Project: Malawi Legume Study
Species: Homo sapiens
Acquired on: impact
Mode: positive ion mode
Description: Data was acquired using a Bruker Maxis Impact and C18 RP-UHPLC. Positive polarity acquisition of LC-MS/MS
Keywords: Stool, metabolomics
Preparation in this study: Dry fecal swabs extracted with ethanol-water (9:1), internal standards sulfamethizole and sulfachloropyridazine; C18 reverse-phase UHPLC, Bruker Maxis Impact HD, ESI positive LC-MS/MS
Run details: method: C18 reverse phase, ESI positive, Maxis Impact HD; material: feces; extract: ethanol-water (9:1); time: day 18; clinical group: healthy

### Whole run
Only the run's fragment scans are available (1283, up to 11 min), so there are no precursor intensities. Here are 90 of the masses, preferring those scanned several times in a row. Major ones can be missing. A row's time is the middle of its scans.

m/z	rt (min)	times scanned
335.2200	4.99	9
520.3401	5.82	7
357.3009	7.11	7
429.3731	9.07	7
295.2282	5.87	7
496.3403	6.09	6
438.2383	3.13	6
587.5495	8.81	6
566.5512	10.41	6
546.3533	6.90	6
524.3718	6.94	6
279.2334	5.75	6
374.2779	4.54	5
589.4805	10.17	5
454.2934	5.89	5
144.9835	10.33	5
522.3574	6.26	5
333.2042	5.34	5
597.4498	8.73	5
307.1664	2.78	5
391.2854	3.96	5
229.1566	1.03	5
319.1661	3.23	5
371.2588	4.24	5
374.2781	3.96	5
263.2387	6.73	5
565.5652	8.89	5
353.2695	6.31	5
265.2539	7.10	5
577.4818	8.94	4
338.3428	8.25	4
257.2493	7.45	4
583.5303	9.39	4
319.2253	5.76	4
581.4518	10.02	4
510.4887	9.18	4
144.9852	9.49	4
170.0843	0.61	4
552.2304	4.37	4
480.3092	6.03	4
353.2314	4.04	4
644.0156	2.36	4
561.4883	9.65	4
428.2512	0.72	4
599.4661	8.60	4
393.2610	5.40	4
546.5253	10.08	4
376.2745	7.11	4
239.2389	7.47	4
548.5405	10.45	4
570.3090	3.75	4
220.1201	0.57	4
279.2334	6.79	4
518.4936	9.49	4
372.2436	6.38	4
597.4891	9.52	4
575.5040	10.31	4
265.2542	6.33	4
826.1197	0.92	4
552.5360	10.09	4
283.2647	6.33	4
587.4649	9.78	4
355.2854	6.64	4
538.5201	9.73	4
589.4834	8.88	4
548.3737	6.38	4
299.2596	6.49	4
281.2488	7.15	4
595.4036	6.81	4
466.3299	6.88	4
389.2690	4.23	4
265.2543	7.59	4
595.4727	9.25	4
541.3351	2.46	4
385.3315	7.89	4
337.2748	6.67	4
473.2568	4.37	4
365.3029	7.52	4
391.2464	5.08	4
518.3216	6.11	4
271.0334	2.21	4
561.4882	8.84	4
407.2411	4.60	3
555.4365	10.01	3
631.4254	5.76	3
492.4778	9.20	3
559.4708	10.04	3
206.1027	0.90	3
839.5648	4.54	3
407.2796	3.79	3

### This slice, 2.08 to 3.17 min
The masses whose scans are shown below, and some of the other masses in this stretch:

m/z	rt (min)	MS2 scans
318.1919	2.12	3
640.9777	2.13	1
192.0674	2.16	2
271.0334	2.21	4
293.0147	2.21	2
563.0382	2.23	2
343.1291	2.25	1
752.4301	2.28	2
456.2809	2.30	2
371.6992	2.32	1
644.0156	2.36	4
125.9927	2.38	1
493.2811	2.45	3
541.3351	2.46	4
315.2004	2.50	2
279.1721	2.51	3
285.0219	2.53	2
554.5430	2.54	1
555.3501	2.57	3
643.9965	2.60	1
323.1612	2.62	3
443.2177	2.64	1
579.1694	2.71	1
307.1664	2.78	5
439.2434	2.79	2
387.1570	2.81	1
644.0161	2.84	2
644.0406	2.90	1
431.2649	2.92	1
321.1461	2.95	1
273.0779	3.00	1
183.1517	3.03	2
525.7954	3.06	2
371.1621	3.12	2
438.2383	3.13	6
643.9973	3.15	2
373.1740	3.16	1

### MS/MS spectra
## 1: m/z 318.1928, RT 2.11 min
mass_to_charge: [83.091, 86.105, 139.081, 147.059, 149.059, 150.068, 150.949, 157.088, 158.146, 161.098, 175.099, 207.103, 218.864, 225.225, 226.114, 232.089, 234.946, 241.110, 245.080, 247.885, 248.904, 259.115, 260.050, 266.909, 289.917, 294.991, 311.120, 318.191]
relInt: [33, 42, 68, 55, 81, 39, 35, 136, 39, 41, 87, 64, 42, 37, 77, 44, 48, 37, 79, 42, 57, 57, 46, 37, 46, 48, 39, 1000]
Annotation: Composition C15H28NO6+; not identified further. A better scan would help confirm this.

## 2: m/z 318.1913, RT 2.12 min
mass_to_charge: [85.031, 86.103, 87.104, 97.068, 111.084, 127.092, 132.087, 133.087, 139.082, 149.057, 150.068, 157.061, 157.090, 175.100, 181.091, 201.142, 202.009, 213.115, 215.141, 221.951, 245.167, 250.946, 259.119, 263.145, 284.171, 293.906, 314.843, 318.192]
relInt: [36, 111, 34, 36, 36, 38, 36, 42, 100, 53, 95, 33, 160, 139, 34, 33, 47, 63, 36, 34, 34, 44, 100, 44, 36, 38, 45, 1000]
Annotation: Composition C15H28NO6+; not identified further. A better scan would help confirm this.

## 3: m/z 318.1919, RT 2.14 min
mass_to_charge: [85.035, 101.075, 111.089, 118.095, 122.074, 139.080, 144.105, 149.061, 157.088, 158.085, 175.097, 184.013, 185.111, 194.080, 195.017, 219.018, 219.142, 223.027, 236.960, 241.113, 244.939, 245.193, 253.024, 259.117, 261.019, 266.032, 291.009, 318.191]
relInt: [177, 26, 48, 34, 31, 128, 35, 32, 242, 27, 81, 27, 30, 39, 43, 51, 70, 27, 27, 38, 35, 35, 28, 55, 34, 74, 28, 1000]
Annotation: Composition C15H28NO6+; not identified further. A better scan would help confirm this.

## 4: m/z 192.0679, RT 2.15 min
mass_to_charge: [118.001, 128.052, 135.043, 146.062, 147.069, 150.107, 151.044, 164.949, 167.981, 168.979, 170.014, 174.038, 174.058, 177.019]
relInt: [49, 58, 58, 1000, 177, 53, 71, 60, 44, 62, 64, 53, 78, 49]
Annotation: Composition C7H14NO3S+; not identified further. A better scan would help confirm this.

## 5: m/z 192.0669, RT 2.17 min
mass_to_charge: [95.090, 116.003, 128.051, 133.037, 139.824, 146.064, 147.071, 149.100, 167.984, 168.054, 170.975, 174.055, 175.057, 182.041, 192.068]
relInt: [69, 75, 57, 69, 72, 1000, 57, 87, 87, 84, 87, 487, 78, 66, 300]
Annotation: Ion formula probably C10H10NO3+. A better scan would help confirm this.

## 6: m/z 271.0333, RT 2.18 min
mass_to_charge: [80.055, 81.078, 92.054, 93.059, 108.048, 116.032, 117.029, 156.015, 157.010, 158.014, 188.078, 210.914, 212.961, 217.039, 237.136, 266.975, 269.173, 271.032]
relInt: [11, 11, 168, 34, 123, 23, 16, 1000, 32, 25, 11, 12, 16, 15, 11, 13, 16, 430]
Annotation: [M+H]+ of C9H10N4O2S2: sulfamethizole, Cc1nnc(NS(=O)(=O)c2ccc(N)cc2)s1.

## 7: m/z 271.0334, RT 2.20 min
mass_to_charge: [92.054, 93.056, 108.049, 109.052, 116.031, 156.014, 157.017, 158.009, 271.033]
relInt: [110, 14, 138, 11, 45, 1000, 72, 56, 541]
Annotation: [M+H]+ of C9H10N4O2S2: sulfamethizole, Cc1nnc(NS(=O)(=O)c2ccc(N)cc2)s1.

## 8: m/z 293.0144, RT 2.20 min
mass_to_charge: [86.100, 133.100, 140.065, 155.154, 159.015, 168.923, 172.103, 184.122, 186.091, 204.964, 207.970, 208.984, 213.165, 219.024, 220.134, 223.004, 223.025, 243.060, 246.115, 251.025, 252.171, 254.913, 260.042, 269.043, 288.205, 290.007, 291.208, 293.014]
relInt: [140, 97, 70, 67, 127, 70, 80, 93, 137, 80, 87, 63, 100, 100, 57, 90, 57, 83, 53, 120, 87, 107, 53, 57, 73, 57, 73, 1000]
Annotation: Appears at about the same time as scan 6, and together they fit one molecule, C9H10N4O2S2, as [M+H]+ there and [M+Na]+ here. So this ion is probably C9H10N4NaO2S2+.

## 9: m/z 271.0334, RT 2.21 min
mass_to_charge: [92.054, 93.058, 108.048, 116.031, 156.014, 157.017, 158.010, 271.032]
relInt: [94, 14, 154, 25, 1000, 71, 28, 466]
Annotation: [M+H]+, C9H10N4O2S2, Cc1nnc(NS(=O)(=O)c2ccc(N)cc2)s1, sulfamethizole [level 2]. Class: Benzenoids > Benzene and substituted derivatives.
Annotated peaks: m/z 158.010 C6H8NS2+ | m/z 271.032 C9H11N4O2S2+ precursor

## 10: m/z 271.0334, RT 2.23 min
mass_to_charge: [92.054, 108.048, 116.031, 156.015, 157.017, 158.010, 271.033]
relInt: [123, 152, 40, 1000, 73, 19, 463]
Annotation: Level 2: sulfamethizole | C9H10N4O2S2 | [M+H]+ | Cc1nnc(NS(=O)(=O)c2ccc(N)cc2)s1. Class: Benzenoids > Benzene and substituted derivatives.
Annotated peaks: m/z 158.010 C6H8NS2+ | m/z 271.033 C9H11N4O2S2+ precursor

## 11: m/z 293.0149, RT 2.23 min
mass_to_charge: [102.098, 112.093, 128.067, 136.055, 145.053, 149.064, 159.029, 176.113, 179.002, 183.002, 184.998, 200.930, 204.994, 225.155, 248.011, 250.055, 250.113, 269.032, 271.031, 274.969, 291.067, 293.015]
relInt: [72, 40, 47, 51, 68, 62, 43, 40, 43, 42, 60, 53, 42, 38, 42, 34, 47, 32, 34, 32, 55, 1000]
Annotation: Comes out with scan 6, and together they fit one molecule, C9H10N4O2S2, as [M+H]+ there and [M+Na]+ here. So this ion is probably C9H10N4NaO2S2+.

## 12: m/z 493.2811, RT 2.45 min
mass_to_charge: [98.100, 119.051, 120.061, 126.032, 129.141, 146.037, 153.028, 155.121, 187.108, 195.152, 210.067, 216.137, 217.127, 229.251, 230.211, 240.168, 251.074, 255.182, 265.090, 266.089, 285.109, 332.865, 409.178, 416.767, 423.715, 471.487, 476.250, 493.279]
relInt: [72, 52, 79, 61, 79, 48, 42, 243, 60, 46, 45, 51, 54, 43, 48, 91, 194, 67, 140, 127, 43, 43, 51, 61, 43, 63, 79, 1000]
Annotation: Composition C28H37N4O4+; not identified further. A better scan would help confirm this.

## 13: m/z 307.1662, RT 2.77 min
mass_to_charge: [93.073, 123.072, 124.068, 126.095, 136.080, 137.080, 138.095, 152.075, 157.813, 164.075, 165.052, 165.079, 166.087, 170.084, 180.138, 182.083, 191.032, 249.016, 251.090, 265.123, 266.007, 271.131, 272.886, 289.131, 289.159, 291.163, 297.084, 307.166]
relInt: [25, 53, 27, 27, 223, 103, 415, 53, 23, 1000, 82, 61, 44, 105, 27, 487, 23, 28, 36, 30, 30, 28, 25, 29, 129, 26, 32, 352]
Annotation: Ion formula probably C16H23N2O4+. A better scan would help confirm this. Much of the strong signal is not assigned to this ion.

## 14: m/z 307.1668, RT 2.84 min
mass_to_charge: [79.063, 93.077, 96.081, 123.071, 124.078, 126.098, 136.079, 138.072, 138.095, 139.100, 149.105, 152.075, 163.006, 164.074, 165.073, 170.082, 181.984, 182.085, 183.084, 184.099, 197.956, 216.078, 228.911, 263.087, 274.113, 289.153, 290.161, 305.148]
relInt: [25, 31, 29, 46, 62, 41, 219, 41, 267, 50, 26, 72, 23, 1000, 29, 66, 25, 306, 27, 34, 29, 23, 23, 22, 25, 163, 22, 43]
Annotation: Composition C16H23N2O4+; not identified further. A better scan would help confirm this. Much of the strong signal is not assigned to this ion.

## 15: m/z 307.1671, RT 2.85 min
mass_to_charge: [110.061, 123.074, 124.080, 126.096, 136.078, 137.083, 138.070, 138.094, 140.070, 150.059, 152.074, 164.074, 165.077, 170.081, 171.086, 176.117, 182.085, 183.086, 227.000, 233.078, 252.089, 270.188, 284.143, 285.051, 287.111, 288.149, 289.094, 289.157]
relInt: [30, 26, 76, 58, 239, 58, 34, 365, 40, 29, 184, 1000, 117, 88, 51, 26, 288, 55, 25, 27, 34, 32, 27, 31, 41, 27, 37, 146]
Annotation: Composition C16H23N2O4+; not identified further. A better scan would help confirm this. Much of the strong signal is not assigned to this ion.

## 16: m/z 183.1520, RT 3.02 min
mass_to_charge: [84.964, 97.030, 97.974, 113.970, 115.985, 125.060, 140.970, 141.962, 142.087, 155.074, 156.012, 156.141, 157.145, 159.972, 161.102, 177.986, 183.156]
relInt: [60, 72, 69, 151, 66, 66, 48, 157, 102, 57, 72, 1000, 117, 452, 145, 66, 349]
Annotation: Mass differences fit HCN to 156.141.

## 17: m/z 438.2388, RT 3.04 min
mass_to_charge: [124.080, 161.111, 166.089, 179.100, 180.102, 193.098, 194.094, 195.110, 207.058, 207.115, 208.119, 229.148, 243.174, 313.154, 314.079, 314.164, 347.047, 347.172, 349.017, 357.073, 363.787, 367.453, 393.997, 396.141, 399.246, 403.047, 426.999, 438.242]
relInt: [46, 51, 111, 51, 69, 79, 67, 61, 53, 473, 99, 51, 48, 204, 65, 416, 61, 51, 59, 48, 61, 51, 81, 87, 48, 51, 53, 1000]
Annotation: Ion formula probably C25H32N3O4+. A better scan would help confirm this.

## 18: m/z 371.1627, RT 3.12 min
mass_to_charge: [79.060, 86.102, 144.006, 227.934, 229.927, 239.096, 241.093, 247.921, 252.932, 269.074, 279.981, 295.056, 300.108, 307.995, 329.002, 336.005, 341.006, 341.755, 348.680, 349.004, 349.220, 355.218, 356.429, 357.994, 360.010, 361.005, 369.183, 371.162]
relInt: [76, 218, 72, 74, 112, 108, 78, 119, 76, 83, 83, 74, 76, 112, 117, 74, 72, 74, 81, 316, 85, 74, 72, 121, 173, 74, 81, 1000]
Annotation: Ion formula probably C18H22F2N4NaO+. Another ion of the same compound would help confirm this. Much of the strong signal is not assigned to this ion.

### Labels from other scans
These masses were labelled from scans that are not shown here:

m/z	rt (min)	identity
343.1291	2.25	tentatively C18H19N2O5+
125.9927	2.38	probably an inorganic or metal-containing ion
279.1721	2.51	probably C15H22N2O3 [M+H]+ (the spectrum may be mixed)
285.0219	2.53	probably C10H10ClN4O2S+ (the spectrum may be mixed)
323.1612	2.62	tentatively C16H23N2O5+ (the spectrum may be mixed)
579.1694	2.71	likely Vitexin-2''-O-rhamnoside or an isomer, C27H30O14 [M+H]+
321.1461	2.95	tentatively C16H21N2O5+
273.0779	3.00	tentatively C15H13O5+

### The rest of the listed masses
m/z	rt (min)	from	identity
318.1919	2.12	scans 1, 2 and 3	probably C15H28NO6+
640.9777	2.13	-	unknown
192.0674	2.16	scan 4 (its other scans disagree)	probably C7H14NO3S+
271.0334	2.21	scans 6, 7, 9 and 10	likely sulfamethizole, C9H10N4O2S2 [M+H]+, often an added standard
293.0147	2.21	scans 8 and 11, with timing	probably [M+Na]+ of the molecule that gives 271.0334 (likely sulfamethizole), often an added standard
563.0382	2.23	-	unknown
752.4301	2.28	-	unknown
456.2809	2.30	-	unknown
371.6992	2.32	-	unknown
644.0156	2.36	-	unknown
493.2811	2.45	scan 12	probably C28H37N4O4+
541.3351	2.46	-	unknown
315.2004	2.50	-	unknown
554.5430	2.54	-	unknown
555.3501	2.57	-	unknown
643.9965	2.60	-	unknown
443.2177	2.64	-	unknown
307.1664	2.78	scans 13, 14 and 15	tentatively C16H23N2O4+ (the spectrum may be mixed)
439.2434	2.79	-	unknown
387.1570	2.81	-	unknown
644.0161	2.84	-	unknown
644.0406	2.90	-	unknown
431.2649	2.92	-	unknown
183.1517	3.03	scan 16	unknown
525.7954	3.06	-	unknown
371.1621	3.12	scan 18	tentatively C18H22F2N4NaO+ (the spectrum may be mixed)
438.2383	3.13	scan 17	tentatively C25H32N3O4+
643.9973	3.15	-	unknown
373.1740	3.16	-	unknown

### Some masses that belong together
- At 2.21 min, 2 masses probably come from one molecule, likely sulfamethizole (C9H10N4O2S2), often an added standard: 271.0334 [M+H]+ and 293.0147 [M+Na]+.